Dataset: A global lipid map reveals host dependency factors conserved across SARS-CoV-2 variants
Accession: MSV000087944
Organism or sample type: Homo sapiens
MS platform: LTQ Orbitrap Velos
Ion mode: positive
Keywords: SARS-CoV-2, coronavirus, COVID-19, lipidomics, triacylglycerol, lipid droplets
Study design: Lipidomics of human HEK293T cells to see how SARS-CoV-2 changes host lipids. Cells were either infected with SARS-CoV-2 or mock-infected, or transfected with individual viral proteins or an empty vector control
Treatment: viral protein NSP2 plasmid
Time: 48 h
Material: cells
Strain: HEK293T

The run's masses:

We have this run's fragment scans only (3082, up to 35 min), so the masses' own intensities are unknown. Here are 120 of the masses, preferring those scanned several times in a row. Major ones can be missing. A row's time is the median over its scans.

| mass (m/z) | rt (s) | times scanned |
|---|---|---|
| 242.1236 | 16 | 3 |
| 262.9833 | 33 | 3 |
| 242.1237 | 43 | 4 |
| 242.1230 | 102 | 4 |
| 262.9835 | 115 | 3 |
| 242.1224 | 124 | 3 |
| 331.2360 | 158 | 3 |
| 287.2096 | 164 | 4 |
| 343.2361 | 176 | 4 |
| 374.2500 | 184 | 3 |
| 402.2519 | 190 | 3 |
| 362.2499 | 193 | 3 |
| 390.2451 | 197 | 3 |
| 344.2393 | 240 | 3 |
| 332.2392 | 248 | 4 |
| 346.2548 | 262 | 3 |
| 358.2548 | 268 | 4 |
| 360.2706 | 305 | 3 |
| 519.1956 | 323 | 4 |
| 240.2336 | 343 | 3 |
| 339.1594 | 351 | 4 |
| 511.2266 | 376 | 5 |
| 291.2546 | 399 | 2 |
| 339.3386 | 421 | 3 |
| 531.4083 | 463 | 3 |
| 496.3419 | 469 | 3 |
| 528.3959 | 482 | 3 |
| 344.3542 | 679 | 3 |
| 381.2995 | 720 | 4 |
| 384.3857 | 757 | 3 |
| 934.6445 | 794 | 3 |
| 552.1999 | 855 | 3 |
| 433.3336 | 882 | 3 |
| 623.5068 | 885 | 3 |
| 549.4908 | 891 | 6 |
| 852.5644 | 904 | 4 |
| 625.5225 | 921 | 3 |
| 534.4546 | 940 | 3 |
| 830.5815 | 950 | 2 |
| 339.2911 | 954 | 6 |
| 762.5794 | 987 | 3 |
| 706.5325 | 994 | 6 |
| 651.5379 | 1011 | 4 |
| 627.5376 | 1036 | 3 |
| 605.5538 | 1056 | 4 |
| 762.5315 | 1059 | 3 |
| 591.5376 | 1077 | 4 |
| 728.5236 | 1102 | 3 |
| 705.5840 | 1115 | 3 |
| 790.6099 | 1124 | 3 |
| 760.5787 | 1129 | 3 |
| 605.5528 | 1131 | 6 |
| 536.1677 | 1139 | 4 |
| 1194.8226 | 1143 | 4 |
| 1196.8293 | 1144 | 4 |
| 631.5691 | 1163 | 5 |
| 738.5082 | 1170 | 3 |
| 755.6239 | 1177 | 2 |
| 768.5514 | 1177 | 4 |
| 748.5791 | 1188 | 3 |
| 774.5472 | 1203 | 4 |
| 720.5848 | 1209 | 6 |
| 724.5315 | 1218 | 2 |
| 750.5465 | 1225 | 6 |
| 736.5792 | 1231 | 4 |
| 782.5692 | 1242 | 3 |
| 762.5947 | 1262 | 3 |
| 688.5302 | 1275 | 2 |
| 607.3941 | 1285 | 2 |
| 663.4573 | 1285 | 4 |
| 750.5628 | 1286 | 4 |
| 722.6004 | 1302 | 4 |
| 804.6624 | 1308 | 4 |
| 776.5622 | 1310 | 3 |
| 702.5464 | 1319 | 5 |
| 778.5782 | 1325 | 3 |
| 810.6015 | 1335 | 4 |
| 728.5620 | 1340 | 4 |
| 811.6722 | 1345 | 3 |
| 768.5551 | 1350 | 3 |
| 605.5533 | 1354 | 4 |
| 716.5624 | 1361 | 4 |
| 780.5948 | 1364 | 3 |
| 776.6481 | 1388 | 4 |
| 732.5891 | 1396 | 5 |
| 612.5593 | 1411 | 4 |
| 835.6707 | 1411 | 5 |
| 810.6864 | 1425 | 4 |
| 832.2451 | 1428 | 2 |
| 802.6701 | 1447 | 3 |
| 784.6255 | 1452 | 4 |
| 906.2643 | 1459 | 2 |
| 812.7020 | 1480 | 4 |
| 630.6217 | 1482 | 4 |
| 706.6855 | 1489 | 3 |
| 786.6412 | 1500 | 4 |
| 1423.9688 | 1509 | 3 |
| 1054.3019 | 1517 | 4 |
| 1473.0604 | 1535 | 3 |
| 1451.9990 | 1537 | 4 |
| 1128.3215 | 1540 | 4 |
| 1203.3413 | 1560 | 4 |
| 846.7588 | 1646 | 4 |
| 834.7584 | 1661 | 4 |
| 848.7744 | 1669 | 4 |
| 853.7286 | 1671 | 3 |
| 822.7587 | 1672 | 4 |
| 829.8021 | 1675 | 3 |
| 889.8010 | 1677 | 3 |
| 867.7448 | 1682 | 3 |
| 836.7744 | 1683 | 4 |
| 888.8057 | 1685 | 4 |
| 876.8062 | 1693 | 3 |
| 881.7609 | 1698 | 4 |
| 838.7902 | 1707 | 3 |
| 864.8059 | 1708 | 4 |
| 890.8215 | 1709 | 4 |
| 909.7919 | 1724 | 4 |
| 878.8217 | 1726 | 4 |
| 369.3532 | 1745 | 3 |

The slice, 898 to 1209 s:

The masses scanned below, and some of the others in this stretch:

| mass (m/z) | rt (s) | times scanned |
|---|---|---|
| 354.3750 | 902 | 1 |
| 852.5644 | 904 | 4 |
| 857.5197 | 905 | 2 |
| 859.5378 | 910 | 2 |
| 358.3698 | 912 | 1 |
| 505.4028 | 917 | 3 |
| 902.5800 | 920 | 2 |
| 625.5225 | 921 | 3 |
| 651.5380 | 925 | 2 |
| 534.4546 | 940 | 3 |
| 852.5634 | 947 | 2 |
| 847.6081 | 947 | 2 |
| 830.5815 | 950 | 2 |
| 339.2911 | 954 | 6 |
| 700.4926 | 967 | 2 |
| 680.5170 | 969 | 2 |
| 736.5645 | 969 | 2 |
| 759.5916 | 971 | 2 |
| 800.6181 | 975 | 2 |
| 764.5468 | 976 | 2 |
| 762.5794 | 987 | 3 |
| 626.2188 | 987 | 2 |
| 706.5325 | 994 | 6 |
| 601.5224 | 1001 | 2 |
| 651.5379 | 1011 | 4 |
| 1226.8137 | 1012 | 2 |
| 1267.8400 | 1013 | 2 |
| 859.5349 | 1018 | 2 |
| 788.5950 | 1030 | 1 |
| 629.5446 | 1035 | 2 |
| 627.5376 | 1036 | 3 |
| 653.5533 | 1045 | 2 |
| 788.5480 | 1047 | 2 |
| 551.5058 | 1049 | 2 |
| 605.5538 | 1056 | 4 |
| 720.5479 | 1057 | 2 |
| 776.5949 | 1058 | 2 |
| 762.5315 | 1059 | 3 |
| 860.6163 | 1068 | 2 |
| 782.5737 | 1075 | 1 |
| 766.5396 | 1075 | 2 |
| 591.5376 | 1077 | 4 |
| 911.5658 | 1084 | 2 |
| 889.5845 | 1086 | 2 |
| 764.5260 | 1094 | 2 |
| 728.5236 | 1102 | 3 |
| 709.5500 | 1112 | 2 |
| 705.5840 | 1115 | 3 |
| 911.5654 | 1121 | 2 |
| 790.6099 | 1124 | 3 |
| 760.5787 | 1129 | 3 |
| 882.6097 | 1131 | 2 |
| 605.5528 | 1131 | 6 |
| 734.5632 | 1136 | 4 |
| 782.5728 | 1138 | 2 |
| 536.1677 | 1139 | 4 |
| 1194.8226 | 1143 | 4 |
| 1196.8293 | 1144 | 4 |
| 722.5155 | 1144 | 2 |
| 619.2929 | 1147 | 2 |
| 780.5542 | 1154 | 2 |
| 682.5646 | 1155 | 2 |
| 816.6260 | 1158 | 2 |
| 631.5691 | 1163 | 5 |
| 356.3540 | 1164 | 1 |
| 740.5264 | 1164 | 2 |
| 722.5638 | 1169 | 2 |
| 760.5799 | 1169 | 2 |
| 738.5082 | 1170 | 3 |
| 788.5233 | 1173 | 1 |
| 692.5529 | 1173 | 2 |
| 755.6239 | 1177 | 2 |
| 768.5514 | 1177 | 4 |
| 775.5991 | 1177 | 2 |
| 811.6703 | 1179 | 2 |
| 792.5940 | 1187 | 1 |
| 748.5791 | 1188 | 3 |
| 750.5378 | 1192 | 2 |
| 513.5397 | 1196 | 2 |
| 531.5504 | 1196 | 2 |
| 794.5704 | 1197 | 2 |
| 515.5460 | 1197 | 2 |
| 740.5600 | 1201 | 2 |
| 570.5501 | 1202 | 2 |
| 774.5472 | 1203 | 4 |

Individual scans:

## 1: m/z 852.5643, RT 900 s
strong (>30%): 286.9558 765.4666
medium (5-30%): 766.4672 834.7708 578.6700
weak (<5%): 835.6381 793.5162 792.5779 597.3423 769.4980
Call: Tentative composition C43H83NO13P+. This ion alone may not settle the call. Some main peaks are unassigned, so the spectrum may be mixed.

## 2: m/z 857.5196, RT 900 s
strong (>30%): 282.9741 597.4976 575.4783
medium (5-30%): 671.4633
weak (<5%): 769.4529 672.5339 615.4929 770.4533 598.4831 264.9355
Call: Likely the lipid PI 34:2 (C43H79O13P, [M+Na]+). A better scan would help confirm this. Confidence 0.70.

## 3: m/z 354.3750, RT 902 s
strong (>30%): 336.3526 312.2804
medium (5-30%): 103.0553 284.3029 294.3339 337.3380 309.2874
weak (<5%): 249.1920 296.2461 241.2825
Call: Tentative composition C23H48NO+. A better scan would help confirm this. Some main peaks are unassigned, so the spectrum may be mixed.

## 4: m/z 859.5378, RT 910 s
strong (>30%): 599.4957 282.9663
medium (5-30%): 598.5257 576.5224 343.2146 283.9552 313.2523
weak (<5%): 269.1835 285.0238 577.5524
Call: Tentative composition C45H80O13P+. A better scan would help confirm this.

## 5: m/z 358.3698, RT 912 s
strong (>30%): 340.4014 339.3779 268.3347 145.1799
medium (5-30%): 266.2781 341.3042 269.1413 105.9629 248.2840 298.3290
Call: Tentative composition C22H48NO2+.

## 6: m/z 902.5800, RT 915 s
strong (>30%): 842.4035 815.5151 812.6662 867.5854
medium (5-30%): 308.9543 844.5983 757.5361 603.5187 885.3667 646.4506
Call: Tentative composition C47H85NO13P+. A better scan would help confirm this.

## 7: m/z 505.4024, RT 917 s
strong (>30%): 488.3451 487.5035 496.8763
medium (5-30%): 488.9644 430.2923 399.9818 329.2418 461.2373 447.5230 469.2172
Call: Tentative composition C30H53N2O4+. A better scan would help confirm this. Some main peaks are unassigned, so the spectrum may be mixed.

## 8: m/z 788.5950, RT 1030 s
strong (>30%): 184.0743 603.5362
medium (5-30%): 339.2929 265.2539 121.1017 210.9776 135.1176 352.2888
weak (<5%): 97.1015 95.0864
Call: Low-mass fragments fit 135.1176 C10H15+, 121.1017 C9H13+.

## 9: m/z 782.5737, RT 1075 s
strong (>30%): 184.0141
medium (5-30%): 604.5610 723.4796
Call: Ion formula C44H81NO8P+; adduct and structure open. Confidence 0.99. Likely class: Glycerophospholipids.

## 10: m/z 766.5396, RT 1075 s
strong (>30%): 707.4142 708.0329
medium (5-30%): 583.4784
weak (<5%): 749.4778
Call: Tentative composition C41H78NNaO8P+. Some main peaks are unassigned, so the spectrum may be mixed.

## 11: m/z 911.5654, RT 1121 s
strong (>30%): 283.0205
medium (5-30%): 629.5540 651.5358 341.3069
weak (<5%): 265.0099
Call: Lipid PI 38:3 (C47H85O13P, [M+Na]+); chains and positions are not fixed. Confidence 0.96.
Assigned peaks: 629.5540: C41H73O4+; 341.3069: C21H41O3+; 283.0205: C6H13NaO9P+

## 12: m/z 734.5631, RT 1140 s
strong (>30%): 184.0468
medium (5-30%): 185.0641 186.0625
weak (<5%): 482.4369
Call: Candidate ion formulas, none certain: C40H80NO8S+, score 0.08.

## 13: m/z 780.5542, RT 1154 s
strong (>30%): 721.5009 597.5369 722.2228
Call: Tentative composition C42H80NNaO8P+.

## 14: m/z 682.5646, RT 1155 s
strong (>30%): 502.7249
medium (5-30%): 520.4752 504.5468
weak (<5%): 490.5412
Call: Ion formula C40H76NO7+; adduct and structure open. A better scan would help confirm this. Some main peaks are unassigned, so the spectrum may be mixed.

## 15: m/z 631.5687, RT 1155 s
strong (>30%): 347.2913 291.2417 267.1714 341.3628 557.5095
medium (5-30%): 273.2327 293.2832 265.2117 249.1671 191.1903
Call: Tentative composition C41H75O4+. A better scan would help confirm this. Some main peaks are unassigned, so the spectrum may be mixed.

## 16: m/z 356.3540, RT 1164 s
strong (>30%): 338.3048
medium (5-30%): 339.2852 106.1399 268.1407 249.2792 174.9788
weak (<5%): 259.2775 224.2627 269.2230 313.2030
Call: Ion formula C22H46NO2+; adduct and structure open. Some main peaks are unassigned, so the spectrum may be mixed.

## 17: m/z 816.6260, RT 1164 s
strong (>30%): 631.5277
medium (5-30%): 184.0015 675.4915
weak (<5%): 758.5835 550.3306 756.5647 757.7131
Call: Tentative composition C44H87N3O8P+. This ion alone may not settle the call.

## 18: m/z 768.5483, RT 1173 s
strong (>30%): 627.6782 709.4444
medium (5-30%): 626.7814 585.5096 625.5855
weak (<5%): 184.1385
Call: Tentative composition C43H77NO8P+. What was isolated is the M+2 isotope of that ion.

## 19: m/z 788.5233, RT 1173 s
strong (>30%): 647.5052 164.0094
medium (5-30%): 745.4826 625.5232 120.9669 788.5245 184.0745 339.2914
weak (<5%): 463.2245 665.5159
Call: Tentative composition C43H76NNaO8P+. Confidence 0.84. Likely class: Glycerophospholipids.
Assigned peaks: 788.5245: precursor; 745.4826: C41H71NaO8P+ loss of C2H5N; 625.5232: C41H69O4+ loss of C2H7NNaO4P; 339.2914: C21H39O3+; 164.0094: C2H8NNaO4P+

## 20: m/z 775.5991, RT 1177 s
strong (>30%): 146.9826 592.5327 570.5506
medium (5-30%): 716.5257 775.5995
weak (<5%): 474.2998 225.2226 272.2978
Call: Tentative composition C42H84N2O8P+. Confidence 0.81. Likely class: Glycerophospholipids. A better scan would help confirm this.
Assigned peaks: 775.5995: precursor; 716.5257: C39H75NO8P+ loss of C3H9N; 592.5327: C37H70NO4+ loss of C5H14NO4P; 570.5506: C35H72NO4+; 474.2998: C24H45NO6P+

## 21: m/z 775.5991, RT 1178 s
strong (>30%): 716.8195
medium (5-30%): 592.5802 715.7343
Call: Tentative composition C42H84N2O8P+. Some main peaks are unassigned, so the spectrum may be mixed.

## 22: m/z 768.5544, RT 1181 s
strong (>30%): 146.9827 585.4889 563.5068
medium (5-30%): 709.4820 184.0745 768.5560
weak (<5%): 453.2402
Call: C41H80NNaO8P+; most likely C41H80NO8P as [M+Na]+. No structure assigned. Confidence 0.74. Likely class: Glycerophospholipids.
Assigned peaks: 768.5560: precursor; 709.4820: C38H71NaO8P+ loss of C3H9N; 563.5068: C36H67O4+; 146.9827: C2H5NaO4P+

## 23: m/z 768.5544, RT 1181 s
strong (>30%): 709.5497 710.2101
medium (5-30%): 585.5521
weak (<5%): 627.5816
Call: Tentative composition C41H80NNaO8P+. A better scan would help confirm this.

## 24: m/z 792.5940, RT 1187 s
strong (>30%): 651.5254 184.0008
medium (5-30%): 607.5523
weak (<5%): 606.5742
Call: Likely the lipid PC 38:4 (C46H84NO8P, [M+H-H2O]+). Confidence 0.81.
Assigned peaks: 184.0008: C3H7NO6P+

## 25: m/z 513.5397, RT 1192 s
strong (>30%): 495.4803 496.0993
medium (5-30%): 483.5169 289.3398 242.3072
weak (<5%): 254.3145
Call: Likely inorganic or metal-containing ion. A better scan would help confirm this. Confidence 0.78.

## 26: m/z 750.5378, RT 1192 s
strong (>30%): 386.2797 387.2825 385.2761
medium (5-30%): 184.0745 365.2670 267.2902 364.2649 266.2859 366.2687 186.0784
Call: Not annotated.

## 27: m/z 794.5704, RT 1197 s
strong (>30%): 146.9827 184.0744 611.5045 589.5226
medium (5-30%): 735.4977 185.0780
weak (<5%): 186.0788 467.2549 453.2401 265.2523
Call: Tentative composition C43H82NNaO8P+. Confidence 0.67.
Assigned peaks: 735.4977: C40H73NaO8P+ loss of C3H9N; 589.5226: C38H69O4+; 146.9827: C2H5NaO4P+

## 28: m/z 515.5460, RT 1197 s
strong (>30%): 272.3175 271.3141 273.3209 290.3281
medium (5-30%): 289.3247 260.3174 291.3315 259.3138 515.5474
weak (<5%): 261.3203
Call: Likely inorganic or metal-containing ion. A better scan would help confirm this. Confidence 0.78.

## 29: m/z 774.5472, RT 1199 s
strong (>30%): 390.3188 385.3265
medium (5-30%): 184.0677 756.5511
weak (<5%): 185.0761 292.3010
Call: Tentative composition C45H77NO7P+. A better scan would help confirm this. Confidence 0.79.
Assigned peaks: 390.3188: C28H40N+

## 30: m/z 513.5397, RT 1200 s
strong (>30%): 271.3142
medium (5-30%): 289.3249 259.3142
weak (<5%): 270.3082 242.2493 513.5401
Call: Likely inorganic or metal-containing ion. A better scan would help confirm this. Confidence 0.78.

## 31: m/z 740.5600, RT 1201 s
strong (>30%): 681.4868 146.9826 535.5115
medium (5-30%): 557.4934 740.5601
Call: Tentatively the lipid PC O-32:1 (C40H80NO7P, [M+Na]+). Confidence 0.55.
Assigned peaks: 740.5601: precursor; 681.4868: C37H71NaO7P+ loss of C3H9N; 557.4934: C35H66NaO3+ loss of C5H14NO4P; 535.5115: C35H67O3+; 146.9826: C2H5NaO4P+

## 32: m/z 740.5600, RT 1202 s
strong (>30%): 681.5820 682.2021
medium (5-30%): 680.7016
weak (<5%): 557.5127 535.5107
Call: Tentative composition C40H80NNaO7P+. A better scan would help confirm this.

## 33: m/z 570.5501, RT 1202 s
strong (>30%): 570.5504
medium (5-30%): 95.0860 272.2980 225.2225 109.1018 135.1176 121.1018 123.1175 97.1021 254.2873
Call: Low-mass fragments fit 135.1176 C10H15+, 123.1175 C9H15+, 121.1018 C9H13+, 109.1018 C8H13+, 97.1021 C7H13+, 95.0860 C7H11+.

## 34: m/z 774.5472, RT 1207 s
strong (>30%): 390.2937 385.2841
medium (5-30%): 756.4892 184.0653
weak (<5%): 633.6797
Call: Tentative composition C45H77NO7P+. A better scan would help confirm this. Confidence 0.76.

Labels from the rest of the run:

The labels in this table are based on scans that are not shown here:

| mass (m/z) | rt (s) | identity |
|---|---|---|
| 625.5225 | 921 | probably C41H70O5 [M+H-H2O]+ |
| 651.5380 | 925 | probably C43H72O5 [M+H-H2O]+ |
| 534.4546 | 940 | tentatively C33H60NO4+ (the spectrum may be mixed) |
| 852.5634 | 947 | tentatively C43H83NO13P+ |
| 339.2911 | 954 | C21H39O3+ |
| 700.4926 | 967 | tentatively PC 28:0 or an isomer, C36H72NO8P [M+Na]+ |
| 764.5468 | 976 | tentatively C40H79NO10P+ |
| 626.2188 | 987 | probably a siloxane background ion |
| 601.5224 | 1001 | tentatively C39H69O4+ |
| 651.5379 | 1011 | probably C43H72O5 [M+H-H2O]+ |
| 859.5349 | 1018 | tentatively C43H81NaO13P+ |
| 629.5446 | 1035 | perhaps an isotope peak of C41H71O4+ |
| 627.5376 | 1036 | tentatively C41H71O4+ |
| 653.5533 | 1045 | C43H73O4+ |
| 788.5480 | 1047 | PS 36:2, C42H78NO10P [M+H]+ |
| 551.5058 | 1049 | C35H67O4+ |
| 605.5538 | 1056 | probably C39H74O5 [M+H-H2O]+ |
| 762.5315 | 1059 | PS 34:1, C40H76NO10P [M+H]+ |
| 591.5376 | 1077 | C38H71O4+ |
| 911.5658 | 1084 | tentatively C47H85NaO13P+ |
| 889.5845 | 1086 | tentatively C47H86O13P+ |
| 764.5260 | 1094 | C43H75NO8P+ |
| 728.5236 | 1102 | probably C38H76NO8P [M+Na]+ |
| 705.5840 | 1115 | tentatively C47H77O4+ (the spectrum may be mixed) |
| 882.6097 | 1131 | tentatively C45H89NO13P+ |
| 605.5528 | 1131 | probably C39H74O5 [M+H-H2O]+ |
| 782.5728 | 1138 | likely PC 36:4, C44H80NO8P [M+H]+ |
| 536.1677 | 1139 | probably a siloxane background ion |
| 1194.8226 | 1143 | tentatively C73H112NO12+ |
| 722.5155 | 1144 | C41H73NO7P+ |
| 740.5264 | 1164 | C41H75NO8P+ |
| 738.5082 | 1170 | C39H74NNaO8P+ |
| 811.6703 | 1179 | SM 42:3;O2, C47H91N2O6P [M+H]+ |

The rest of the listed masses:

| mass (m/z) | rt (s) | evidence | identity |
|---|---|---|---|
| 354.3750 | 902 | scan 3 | tentatively C23H48NO+ (the spectrum may be mixed) |
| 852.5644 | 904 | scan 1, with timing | probably [M+NH4]+ of the molecule that gives 857.5197 (likely PI 34:2) |
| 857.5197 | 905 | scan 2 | likely PI 34:2, C43H79O13P [M+Na]+ |
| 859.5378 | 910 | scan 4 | tentatively C45H80O13P+ |
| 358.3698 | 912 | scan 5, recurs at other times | tentatively C22H48NO2+ (perhaps background, or a peak's tail) |
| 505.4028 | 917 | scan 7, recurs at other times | tentatively C30H53N2O4+ (the spectrum may be mixed) (perhaps background, or a peak's tail) |
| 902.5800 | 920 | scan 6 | tentatively C47H85NO13P+ |
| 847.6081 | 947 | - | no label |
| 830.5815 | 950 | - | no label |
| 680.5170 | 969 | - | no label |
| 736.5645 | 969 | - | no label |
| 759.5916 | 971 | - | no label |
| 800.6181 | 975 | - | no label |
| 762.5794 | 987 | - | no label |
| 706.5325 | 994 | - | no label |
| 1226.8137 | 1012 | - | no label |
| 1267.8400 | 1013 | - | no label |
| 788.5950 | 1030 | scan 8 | no label |
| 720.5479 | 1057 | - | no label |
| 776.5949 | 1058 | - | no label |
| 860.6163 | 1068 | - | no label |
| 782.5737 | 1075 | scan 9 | C44H81NO8P+ |
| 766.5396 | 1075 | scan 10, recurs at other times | tentatively C41H78NNaO8P+ (the spectrum may be mixed) (perhaps background, or a peak's tail) |
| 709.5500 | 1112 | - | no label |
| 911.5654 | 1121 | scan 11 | PI 38:3, C47H85O13P [M+Na]+ |
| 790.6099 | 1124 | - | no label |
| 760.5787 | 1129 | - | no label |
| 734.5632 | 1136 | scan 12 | no label |
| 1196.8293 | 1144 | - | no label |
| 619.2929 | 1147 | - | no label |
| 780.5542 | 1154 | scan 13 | tentatively C42H80NNaO8P+ |
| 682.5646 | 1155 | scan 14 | probably C40H76NO7+ (the spectrum may be mixed) |
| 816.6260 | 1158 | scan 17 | tentatively C44H87N3O8P+ |
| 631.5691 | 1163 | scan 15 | tentatively C41H75O4+ (the spectrum may be mixed) |
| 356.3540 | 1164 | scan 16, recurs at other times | probably C22H46NO2+ (the spectrum may be mixed) (perhaps background, or a peak's tail) |
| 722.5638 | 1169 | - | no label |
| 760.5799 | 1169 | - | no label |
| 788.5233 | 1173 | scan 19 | tentatively C43H76NNaO8P+ |
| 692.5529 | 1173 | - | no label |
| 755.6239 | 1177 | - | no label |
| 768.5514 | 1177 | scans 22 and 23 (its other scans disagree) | probably C41H80NO8P [M+Na]+ |
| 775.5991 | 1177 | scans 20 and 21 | tentatively C42H84N2O8P+ |
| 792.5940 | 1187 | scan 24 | likely PC 38:4, C46H84NO8P [M+H-H2O]+ |
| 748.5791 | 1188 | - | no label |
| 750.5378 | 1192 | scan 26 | no label |
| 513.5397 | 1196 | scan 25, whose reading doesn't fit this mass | no label |
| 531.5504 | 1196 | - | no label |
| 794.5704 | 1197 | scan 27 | tentatively C43H82NNaO8P+ |
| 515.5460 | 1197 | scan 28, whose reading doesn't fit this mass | no label |
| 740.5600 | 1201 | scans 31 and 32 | tentatively PC O-32:1, C40H80NO7P [M+Na]+ |
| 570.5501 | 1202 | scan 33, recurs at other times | no label (perhaps background, or a peak's tail) |
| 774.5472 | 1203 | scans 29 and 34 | tentatively C45H77NO7P+ |

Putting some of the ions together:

- At 905 s, 2 masses probably come from one molecule, likely PI 34:2 (C43H79O13P): 857.5197 [M+Na]+ and 852.5644 [M+NH4]+.